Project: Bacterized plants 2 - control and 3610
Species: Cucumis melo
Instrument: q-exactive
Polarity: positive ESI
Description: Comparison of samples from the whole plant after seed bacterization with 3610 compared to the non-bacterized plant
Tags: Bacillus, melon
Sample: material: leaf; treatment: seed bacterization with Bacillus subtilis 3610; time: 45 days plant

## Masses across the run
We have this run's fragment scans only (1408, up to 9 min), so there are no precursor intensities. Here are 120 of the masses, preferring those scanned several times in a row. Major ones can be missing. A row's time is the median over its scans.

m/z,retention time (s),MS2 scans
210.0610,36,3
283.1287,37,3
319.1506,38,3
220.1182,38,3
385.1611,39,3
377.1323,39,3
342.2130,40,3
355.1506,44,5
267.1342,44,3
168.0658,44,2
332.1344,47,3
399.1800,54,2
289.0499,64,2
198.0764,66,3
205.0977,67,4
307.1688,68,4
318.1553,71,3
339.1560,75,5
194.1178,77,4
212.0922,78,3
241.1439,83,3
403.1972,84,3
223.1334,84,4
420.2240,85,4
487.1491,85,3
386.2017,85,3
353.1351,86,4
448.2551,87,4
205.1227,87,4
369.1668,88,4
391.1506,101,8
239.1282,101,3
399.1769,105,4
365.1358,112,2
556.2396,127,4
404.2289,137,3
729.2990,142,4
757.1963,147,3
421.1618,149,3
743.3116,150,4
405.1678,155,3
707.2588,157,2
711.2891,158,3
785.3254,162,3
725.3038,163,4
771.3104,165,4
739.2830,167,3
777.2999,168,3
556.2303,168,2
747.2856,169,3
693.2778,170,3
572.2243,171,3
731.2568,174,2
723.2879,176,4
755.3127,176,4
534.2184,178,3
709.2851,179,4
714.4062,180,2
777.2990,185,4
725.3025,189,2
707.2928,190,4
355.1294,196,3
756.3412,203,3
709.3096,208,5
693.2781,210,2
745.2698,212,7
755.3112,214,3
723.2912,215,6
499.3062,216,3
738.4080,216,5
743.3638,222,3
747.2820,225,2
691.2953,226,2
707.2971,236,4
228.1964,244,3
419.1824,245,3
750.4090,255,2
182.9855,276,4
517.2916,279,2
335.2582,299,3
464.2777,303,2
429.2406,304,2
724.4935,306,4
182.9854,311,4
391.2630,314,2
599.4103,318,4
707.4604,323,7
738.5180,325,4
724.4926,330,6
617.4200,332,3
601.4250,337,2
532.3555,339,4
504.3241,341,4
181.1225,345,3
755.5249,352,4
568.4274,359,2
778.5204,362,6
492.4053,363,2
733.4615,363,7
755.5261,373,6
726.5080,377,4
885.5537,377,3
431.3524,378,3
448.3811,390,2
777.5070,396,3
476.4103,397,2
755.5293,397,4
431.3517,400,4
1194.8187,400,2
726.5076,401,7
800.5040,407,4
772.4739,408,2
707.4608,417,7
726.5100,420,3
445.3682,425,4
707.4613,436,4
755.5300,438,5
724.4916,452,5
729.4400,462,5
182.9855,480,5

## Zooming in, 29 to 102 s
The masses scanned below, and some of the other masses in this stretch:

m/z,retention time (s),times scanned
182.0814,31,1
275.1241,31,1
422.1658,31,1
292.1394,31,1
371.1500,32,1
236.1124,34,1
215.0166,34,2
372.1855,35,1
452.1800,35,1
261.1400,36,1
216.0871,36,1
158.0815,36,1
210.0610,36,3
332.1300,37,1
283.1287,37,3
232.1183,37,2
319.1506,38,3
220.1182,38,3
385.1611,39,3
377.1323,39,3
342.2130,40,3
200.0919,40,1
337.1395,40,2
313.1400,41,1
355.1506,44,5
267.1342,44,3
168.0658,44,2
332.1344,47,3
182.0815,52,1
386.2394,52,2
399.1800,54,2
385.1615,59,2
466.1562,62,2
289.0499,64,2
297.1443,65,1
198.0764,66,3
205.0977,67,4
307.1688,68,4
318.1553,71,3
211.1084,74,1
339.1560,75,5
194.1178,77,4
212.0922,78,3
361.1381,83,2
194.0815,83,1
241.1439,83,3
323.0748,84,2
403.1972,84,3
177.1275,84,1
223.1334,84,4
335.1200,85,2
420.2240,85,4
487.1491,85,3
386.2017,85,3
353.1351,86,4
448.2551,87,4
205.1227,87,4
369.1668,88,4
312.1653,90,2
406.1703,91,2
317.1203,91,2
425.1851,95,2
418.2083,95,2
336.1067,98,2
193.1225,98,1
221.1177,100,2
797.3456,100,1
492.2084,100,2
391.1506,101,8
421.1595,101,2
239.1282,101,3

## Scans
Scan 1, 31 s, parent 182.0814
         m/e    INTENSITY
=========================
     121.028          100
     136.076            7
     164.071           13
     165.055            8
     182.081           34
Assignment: Composition C9H12NO3+; not identified further.
Peak formulas, by exact mass: 182.081: C9H12NO3+ (precursor); 165.055: C9H9O3+ (NH3 lost); 164.071: C9H10NO2+ (H2O lost); 136.076: C8H10NO+ (CH2O2 lost); 121.028: C7H5O2+ (C2H7NO lost)

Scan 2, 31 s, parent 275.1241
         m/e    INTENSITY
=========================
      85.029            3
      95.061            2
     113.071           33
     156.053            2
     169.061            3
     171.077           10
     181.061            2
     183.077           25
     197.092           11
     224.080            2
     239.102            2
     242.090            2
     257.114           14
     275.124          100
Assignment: C11H19N2O6+; most likely C11H18N2O6 as [M+H]+. No structure assigned.
Peak formulas, by exact mass: 275.124: C11H19N2O6+ (precursor); 257.114: C11H17N2O5+ (H2O lost); 239.102: C11H15N2O4+ (2 H2O lost); 197.092: C9H13N2O3+ (C2H6O3 lost); 183.077: C8H11N2O3+ (C3H8O3 lost); 181.061: C8H9N2O3+; 171.077: C7H11N2O3+ (C4H8O3 lost); 169.061: C7H9N2O3+ (C4H10O3 lost); 113.071: C5H9N2O+ (C6H10O5 lost); 95.061: C5H7N2+ (C6H12O6 lost); 85.029: C4H5O2+ (C7H14N2O4 lost)

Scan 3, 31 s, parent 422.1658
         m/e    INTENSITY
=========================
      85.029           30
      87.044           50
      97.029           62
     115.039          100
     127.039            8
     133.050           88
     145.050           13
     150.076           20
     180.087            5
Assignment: C17H28NO11+; most likely C17H24O11 as [M+NH4]+. No structure assigned. Class: Organooxygen compounds.
Possible structures for C17H24O11 [M+NH4]+ (probability): OCC1(O)COC(OCC2OC(Oc3ccc(O)cc3)C(O)C(O)C2O)C1O 48%; OCC1OC(Oc2ccc(O)cc2)C(OC2OCC(O)(CO)C2O)C(O)C1O 9%; OCC1(O)COC(OCC2OC(Oc3ccccc3O)C(O)C(O)C2O)C1O 8%; none of these 35%
Peak formulas, by exact mass: 180.087: C6H14NO5+; 150.076: C5H12NO4+; 145.050: C6H9O4+; 133.050: C5H9O4+; 127.039: C6H7O3+; 115.039: C5H7O3+; 97.029: C5H5O2+; 87.044: C4H7O2+; 85.029: C4H5O2+

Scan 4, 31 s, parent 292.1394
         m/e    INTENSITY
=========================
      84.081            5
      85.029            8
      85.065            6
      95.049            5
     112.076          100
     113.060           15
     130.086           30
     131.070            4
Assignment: Composition C12H22NO7+; not identified further.
Peak formulas, by exact mass: 130.086: C6H12NO2+ (C6H10O5 lost); 113.060: C6H9O2+ (C6H13NO5 lost); 112.076: C6H10NO+ (C6H12O6 lost); 95.049: C6H7O+ (C6H15NO6 lost); 85.065: C5H9O+; 85.029: C4H5O2+; 84.081: C5H10N+

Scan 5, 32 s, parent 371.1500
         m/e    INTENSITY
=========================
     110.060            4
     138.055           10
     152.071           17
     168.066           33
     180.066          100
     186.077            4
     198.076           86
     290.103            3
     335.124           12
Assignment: By mass alone: 168.066 C8H10NO3+, 152.071 C8H10NO2+, 138.055 C7H8NO2+. No formula scored well. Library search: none.

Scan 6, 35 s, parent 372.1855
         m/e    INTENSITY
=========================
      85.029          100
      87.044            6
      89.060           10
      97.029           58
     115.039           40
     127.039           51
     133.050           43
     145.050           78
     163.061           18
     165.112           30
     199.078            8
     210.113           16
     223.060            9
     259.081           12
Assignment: C14H30NO10+; most likely C14H26O10 as [M+NH4]+. No structure assigned. Class: Organooxygen compounds.
Possible structures for C14H26O10 [M+NH4]+ (probability): CCCOC1OC(COC2OCC(O)C(O)C2O)C(O)C(O)C1O 17%; CC(C)OC1OC(COC2OCC(O)C(O)C2O)C(O)C(O)C1O 4%; CC(C)OC1OC(COC2OCC(O)(CO)C2O)C(O)C(O)C1O 3%; none of these 76%
Peak formulas, by exact mass: 259.081: C11H15O7+; 210.113: C11H16NO3+; 165.112: C7H17O4+; 163.061: C6H11O5+; 145.050: C6H9O4+; 133.050: C5H9O4+; 127.039: C6H7O3+; 115.039: C5H7O3+; 97.029: C5H5O2+; 89.060: C4H9O2+; 87.044: C4H7O2+; 85.029: C4H5O2+

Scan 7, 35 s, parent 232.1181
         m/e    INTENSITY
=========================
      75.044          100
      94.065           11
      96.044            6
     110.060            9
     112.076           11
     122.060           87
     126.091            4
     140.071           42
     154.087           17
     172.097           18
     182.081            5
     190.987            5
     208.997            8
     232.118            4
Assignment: Composition C10H18NO5+; not identified further.
Peak formulas, by exact mass: 232.118: C10H18NO5+ (precursor); 182.081: C9H12NO3+; 172.097: C8H14NO3+ (C2H4O2 lost); 154.087: C8H12NO2+ (C2H6O3 lost); 140.071: C7H10NO2+ (C3H8O3 lost); 122.060: C7H8NO+; 112.076: C6H10NO+ (C4H8O4 lost); 110.060: C6H8NO+ (C4H10O4 lost); 96.044: C5H6NO+ (C5H12O4 lost); 94.065: C6H8N+ (C4H10O5 lost); 75.044: C3H7O2+ (C7H11NO3 lost)

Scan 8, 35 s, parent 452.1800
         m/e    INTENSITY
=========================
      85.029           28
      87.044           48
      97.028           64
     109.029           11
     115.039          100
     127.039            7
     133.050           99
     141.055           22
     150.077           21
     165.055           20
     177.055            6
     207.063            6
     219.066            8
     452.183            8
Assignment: By mass alone: 141.055 C7H9O3+, 127.039 C6H7O3+, 115.039 C5H7O3+, 109.029 C6H5O2+, 97.028 C5H5O2+, 87.044 C4H7O2+, 85.029 C4H5O2+. Tentative formulas, best first: C22H27N3NaO6+ 0.11. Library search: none.

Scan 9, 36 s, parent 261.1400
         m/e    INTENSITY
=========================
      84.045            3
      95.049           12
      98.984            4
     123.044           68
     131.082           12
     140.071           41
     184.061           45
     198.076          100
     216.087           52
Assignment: By mass alone: 140.071 C7H10NO2+. No formula scored well. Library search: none.

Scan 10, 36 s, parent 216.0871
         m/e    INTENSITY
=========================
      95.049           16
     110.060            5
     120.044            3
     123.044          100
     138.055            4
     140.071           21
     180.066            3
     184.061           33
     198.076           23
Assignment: Composition C9H14NO5+; not identified further.
Peak formulas, by exact mass: 198.076: C9H12NO4+ (H2O lost); 184.061: C8H10NO4+ (CH4O lost); 140.071: C7H10NO2+ (C2H4O3 lost); 138.055: C7H8NO2+ (C2H6O3 lost); 123.044: C7H7O2+ (C2H7NO3 lost); 110.060: C6H8NO+ (C3H6O4 lost); 95.049: C6H7O+ (C3H7NO4 lost)

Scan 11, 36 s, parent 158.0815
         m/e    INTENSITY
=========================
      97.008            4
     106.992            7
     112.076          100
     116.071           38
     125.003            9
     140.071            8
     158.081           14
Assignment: C7H12NO3+; most likely C7H11NO3 as [M+H]+. No structure assigned.
Possible structures for C7H11NO3 [M+H]+ (probability): N-acetylproline, CC(=O)N1CCCC1C(=O)O 35%; none of these 65%
Peak formulas, by exact mass: 158.081: C7H12NO3+ (precursor); 140.071: C7H10NO2+ (H2O lost); 116.071: C5H10NO2+ (C2H2O lost); 112.076: C6H10NO+ (CH2O2 lost)

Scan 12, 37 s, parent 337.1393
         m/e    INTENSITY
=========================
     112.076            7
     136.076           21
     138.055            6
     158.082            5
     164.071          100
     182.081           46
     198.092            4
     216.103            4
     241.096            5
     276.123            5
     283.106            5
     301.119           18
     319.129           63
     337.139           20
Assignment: Composition C16H21N2O6+; not identified further.
Peak formulas, by exact mass: 337.139: C16H21N2O6+ (precursor); 319.129: C16H19N2O5+ (H2O lost); 301.119: C16H17N2O4+ (2 H2O lost); 276.123: C15H18NO4+ (CH3NO2 lost); 198.092: C13H12NO+ (C3H9NO5 lost); 182.081: C9H12NO3+ (C7H9NO3 lost); 164.071: C9H10NO2+ (C7H11NO4 lost); 158.082: C7H12NO3+ (C9H9NO3 lost); 138.055: C7H8NO2+ (C9H13NO4 lost); 136.076: C8H10NO+; 112.076: C6H10NO+

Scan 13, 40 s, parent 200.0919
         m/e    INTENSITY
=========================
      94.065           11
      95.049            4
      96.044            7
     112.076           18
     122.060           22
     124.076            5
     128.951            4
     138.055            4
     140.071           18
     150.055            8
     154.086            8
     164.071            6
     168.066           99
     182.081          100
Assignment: Composition C9H14NO4+; not identified further.
Peak formulas, by exact mass: 182.081: C9H12NO3+ (H2O lost); 168.066: C8H10NO3+ (CH4O lost); 164.071: C9H10NO2+ (2 H2O lost); 154.086: C8H12NO2+ (CH2O2 lost); 150.055: C8H8NO2+; 140.071: C7H10NO2+ (C2H4O2 lost); 138.055: C7H8NO2+ (C2H6O2 lost); 124.076: C7H10NO+ (C2H4O3 lost); 122.060: C7H8NO+ (C2H6O3 lost); 112.076: C6H10NO+ (C3H4O3 lost); 96.044: C5H6NO+ (C4H8O3 lost); 95.049: C6H7O+ (C3H7NO3 lost); 94.065: C6H8N+ (C3H6O4 lost)

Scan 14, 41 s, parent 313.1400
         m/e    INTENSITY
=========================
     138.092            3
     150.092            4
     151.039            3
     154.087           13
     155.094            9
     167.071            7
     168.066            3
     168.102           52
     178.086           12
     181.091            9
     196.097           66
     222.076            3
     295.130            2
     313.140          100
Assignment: Best ion formula, uncertain: C14H21N2O6+.
Peak formulas, by exact mass: 313.140: C14H21N2O6+ (precursor); 222.076: C11H12NO4+ (C3H9NO2 lost); 196.097: C10H14NO3+ (C4H7NO3 lost); 178.086: C10H12NO2+ (C4H9NO4 lost); 168.102: C9H14NO2+ (C5H7NO4 lost); 168.066: C8H10NO3+ (C6H11NO3 lost); 167.071: C9H11O3+ (C5H10N2O3 lost); 154.087: C8H12NO2+ (C6H9NO4 lost); 151.039: C8H7O3+ (C6H14N2O3 lost); 150.092: C9H12NO+ (C5H9NO5 lost); 138.092: C8H12NO+ (C6H9NO5 lost)

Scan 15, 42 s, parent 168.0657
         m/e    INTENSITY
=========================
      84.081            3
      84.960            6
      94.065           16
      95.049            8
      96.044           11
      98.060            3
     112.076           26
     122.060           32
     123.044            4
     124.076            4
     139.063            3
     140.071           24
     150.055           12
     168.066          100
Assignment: Composition C8H10NO3+; not identified further.
Peak formulas, by exact mass: 168.066: C8H10NO3+ (precursor); 150.055: C8H8NO2+ (H2O lost); 140.071: C7H10NO2+ (CO lost); 139.063: C7H9NO2+•; 124.076: C7H10NO+ (CO2 lost); 123.044: C7H7O2+ (CH3NO lost); 122.060: C7H8NO+ (CH2O2 lost); 112.076: C6H10NO+ (C2O2 lost); 98.060: C5H8NO+ (C3H2O2 lost); 96.044: C5H6NO+ (C3H4O2 lost); 95.049: C6H7O+ (C2H3NO2 lost); 94.065: C6H8N+ (C2H2O3 lost); 84.081: C5H10N+ (C3O3 lost)

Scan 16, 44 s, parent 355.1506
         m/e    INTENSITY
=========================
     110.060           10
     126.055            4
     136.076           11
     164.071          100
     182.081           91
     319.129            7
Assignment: Composition C16H23N2O7+; not identified further. Another ion of the same compound would help confirm this.
Peak formulas, by exact mass: 319.129: C16H19N2O5+ (2 H2O lost); 182.081: C9H12NO3+ (C7H11NO4 lost); 164.071: C9H10NO2+ (C7H13NO5 lost); 136.076: C8H10NO+; 110.060: C6H8NO+

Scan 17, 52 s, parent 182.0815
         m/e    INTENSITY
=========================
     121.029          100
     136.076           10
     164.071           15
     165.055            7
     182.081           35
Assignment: Composition C9H12NO3+; not identified further.
Peak formulas, by exact mass: 182.081: C9H12NO3+ (precursor); 165.055: C9H9O3+ (NH3 lost); 164.071: C9H10NO2+ (H2O lost); 136.076: C8H10NO+ (CH2O2 lost); 121.029: C7H5O2+ (C2H7NO lost)

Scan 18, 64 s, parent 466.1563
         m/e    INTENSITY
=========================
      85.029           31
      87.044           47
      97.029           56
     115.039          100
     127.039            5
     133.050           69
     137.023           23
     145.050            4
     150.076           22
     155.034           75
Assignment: Composition C18H28NO13+; not identified further.
Peak formulas, by exact mass: 155.034: C7H7O4+; 150.076: C5H12NO4+; 145.050: C6H9O4+; 137.023: C7H5O3+; 133.050: C5H9O4+; 127.039: C6H7O3+; 115.039: C5H7O3+; 97.029: C5H5O2+; 87.044: C4H7O2+; 85.029: C4H5O2+

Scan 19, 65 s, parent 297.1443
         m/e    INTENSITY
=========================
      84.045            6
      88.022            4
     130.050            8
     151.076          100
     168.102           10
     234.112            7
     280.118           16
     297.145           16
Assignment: Composition C14H21N2O5+; not identified further.
Peak formulas, by exact mass: 297.145: C14H21N2O5+ (precursor); 280.118: C14H18NO5+ (NH3 lost); 234.112: C13H16NO3+ (CH5NO2 lost); 168.102: C9H14NO2+ (C5H7NO3 lost); 151.076: C9H11O2+ (C5H10N2O3 lost); 130.050: C5H8NO3+ (C9H13NO2 lost); 84.045: C4H6NO+

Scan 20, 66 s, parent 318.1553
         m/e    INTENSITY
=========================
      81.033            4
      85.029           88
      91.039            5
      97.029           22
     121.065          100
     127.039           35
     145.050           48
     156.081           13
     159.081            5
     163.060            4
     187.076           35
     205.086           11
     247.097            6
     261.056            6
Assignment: Salidroside, C14H20O7, [M+NH4]+, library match (level 2). SMILES OCC1OC(OCCc2ccc(O)cc2)C(O)C(O)C1O Ambiguous: 2-[4-(2-hydroxyethyl)phenoxy]-6-(hydroxymethyl)oxane-3,4,5-triol (OCCc1ccc(OC2OC(CO)C(O)C(O)C2O)cc1) fits too. Belongs to Organooxygen compounds.
Peak formulas, by exact mass: 205.086: C12H13O3+; 187.076: C12H11O2+; 159.081: C11H11O+; 145.050: C6H9O4+ (C8H15NO3 lost); 127.039: C6H7O3+ (C8H17NO4 lost); 121.065: C8H9O+ (C6H15NO6 lost); 97.029: C5H5O2+; 91.039: C3H7O3+; 85.029: C4H5O2+

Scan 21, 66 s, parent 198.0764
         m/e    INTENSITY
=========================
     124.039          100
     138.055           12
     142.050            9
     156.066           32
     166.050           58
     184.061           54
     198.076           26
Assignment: Composition C9H12NO4+; not identified further.
Peak formulas, by exact mass: 198.076: C9H12NO4+ (precursor); 184.061: C8H10NO4+ (CH2 lost); 166.050: C8H8NO3+ (CH4O lost); 156.066: C7H10NO3+ (C2H2O lost); 142.050: C6H8NO3+ (C3H4O lost); 138.055: C7H8NO2+ (C2H4O2 lost); 124.039: C6H6NO2+ (C3H6O2 lost)

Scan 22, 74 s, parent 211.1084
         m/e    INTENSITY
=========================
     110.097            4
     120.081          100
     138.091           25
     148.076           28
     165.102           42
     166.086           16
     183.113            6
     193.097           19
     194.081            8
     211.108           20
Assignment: Composition C10H15N2O3+; not identified further.
Peak formulas, by exact mass: 211.108: C10H15N2O3+ (precursor); 194.081: C10H12NO3+ (NH3 lost); 193.097: C10H13N2O2+ (H2O lost); 183.113: C9H15N2O2+ (CO lost); 166.086: C9H12NO2+ (CH3NO lost); 165.102: C9H13N2O+ (CH2O2 lost); 148.076: C9H10NO+ (CH5NO2 lost); 138.091: C8H12NO+ (C2H3NO2 lost); 120.081: C8H10N+ (C2H5NO3 lost)

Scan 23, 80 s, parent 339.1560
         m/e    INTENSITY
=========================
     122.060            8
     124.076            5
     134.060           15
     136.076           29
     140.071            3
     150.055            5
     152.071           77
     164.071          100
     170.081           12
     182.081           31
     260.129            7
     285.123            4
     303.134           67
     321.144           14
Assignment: Composition C16H23N2O6+; not identified further.
Peak formulas, by exact mass: 321.144: C16H21N2O5+ (H2O lost); 303.134: C16H19N2O4+ (2 H2O lost); 285.123: C16H17N2O3+ (3 H2O lost); 260.129: C15H18NO3+ (CH5NO3 lost); 182.081: C9H12NO3+ (C7H11NO3 lost); 170.081: C8H12NO3+ (C8H11NO3 lost); 164.071: C9H10NO2+ (C7H13NO4 lost); 152.071: C8H10NO2+ (C8H13NO4 lost); 150.055: C8H8NO2+ (C8H15NO4 lost); 136.076: C8H10NO+; 134.060: C8H8NO+; 124.076: C7H10NO+; 122.060: C7H8NO+

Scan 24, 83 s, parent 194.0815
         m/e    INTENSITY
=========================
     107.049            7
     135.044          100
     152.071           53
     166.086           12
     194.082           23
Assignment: C10H12NO3+; most likely C10H11NO3 as [M+H]+. No structure assigned.
Possible structures for C10H11NO3 [M+H]+ (probability): N-acetyldopamine quinone methide, CC(=O)NCC=C1C=CC(=O)C(O)=C1 14%; N-acetyl-alpha-phenylglycine, CC(=O)NC(C(=O)O)c1ccccc1 6%; N-acetyldopamine quinone, CC(=O)NCCC1=CC(=O)C(=O)C=C1 5%; none of these 75%
Peak formulas, by exact mass: 194.082: C10H12NO3+ (precursor); 166.086: C9H12NO2+ (CO lost); 152.071: C8H10NO2+ (C2H2O lost); 135.044: C8H7O2+ (C2H5NO lost); 107.049: C7H7O+ (C3H5NO2 lost)

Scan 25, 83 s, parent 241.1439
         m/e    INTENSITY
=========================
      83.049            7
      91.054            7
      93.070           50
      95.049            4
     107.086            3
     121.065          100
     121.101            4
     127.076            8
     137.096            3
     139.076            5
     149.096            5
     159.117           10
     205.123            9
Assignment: C13H21O4+; most likely C13H20O4 as [M+H]+. No structure assigned.
Peak formulas, by exact mass: 205.123: C13H17O2+ (2 H2O lost); 159.117: C12H15+; 149.096: C10H13O+ (C3H8O3 lost); 139.076: C8H11O2+ (C5H10O2 lost); 127.076: C7H11O2+ (C6H10O2 lost); 121.065: C8H9O+ (C5H12O3 lost); 95.049: C6H7O+ (C7H14O3 lost); 93.070: C7H9+ (C6H12O4 lost); 91.054: C7H7+ (C6H14O4 lost); 83.049: C5H7O+ (C8H14O3 lost)

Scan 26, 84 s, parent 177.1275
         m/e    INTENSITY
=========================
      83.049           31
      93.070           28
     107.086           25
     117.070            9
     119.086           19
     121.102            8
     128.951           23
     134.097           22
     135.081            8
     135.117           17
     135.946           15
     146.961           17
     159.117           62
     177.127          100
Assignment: Composition C12H17O+; not identified further.
Peak formulas, by exact mass: 177.127: C12H17O+ (precursor); 159.117: C12H15+ (H2O lost); 135.117: C10H15+ (C2H2O lost); 135.081: C9H11O+ (C3H6 lost); 121.102: C9H13+ (C3H4O lost); 119.086: C9H11+ (C3H6O lost); 117.070: C9H9+ (C3H8O lost); 107.086: C8H11+ (C4H6O lost); 93.070: C7H9+ (C5H8O lost); 83.049: C5H7O+ (C7H10 lost)

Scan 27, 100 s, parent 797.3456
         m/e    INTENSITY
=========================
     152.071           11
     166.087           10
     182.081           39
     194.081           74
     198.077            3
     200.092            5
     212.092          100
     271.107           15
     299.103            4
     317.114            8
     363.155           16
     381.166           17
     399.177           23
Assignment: Best ion formula, uncertain: C36H53N4O16+.
Peak formulas, by exact mass: 399.177: C18H27N2O8+; 381.166: C18H25N2O7+; 363.155: C18H23N2O6+; 317.114: C16H17N2O5+; 299.103: C16H15N2O4+; 271.107: C15H15N2O3+; 212.092: C10H14NO4+; 200.092: C9H14NO4+; 194.081: C10H12NO3+; 182.081: C9H12NO3+; 166.087: C9H12NO2+; 152.071: C8H10NO2+

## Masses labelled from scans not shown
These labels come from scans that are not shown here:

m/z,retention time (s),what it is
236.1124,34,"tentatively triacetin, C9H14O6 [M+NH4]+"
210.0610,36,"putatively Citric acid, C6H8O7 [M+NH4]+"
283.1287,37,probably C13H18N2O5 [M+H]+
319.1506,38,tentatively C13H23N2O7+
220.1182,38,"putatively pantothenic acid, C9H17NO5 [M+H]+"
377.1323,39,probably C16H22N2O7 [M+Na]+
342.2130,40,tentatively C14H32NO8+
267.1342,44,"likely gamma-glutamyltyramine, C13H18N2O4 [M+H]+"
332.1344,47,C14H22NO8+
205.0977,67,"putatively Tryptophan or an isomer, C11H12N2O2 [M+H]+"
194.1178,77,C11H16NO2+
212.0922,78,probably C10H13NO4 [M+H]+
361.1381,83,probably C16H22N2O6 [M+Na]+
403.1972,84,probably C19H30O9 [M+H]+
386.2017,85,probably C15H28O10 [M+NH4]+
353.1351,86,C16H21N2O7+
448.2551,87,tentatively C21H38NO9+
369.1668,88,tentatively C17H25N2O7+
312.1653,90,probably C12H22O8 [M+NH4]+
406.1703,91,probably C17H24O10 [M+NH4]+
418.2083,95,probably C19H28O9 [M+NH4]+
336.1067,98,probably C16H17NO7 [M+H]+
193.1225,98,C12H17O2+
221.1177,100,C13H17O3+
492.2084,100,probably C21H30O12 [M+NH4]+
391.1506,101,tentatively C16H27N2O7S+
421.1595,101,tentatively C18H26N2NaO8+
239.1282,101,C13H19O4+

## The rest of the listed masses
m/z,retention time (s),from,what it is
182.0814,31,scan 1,C9H12NO3+
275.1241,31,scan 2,probably C11H18N2O6 [M+H]+
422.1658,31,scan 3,probably C17H24O11 [M+NH4]+
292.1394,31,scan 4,C12H22NO7+
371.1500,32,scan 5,unknown
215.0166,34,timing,probably [M+Na]+ of the molecule that gives 210.0610 (putatively Citric acid)
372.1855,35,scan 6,probably C14H26O10 [M+NH4]+
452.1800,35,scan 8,unknown
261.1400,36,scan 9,unknown
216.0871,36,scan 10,C9H14NO5+
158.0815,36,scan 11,probably C7H11NO3 [M+H]+
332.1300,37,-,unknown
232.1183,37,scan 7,C10H18NO5+
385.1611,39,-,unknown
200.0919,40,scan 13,C9H14NO4+
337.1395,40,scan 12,C16H21N2O6+
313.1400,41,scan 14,tentatively C14H21N2O6+
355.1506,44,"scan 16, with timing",probably [M+H]+ of the molecule that gives 377.1323 (C16H22N2O7)
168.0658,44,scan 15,C8H10NO3+
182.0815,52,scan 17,C9H12NO3+
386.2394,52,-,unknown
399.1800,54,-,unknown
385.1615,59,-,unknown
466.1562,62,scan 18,C18H28NO13+
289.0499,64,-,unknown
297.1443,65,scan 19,C14H21N2O5+
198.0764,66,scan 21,C9H12NO4+
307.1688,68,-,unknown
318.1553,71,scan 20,"putatively Salidroside or an isomer, C14H20O7 [M+NH4]+"
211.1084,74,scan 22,C10H15N2O3+
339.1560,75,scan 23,C16H23N2O6+
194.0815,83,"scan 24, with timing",probably [M+H-H2O]+ of the molecule that gives 212.0922 (C10H13NO4)
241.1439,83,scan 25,probably C13H20O4 [M+H]+
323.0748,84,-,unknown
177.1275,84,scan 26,C12H17O+
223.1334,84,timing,probably [M+H-H2O]+ of the molecule that gives 241.1439 (C13H20O4)
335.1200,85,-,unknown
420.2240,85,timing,probably [M+NH4]+ of the molecule that gives 403.1972 (C19H30O9)
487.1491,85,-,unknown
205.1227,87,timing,probably [M+H-2H2O]+ of the molecule that gives 241.1439 (C13H20O4)
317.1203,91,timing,probably [M+Na]+ of the molecule that gives 312.1653 (C12H22O8)
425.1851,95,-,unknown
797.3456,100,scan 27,tentatively C36H53N4O16+

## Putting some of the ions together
- At 36 s, 2 masses probably come from one molecule, putatively Citric acid (C6H8O7): 210.0610 [M+NH4]+ and 215.0166 [M+Na]+.
- At 39 s, 2 masses probably come from one molecule, C16H22N2O7: 377.1323 [M+Na]+ and 355.1506 [M+H]+.
- At 78 s, 2 masses probably come from one molecule, C10H13NO4: 212.0922 [M+H]+ and 194.0815 [M+H-H2O]+.
- At 83 s, 3 masses probably come from one molecule, C13H20O4: 241.1439 [M+H]+, 223.1334 [M+H-H2O]+ and 205.1227 [M+H-2H2O]+.
- At 84 s, 2 masses probably come from one molecule, C19H30O9: 403.1972 [M+H]+ and 420.2240 [M+NH4]+.
- At 90 s, 2 masses probably come from one molecule, C12H22O8: 312.1653 [M+NH4]+ and 317.1203 [M+Na]+.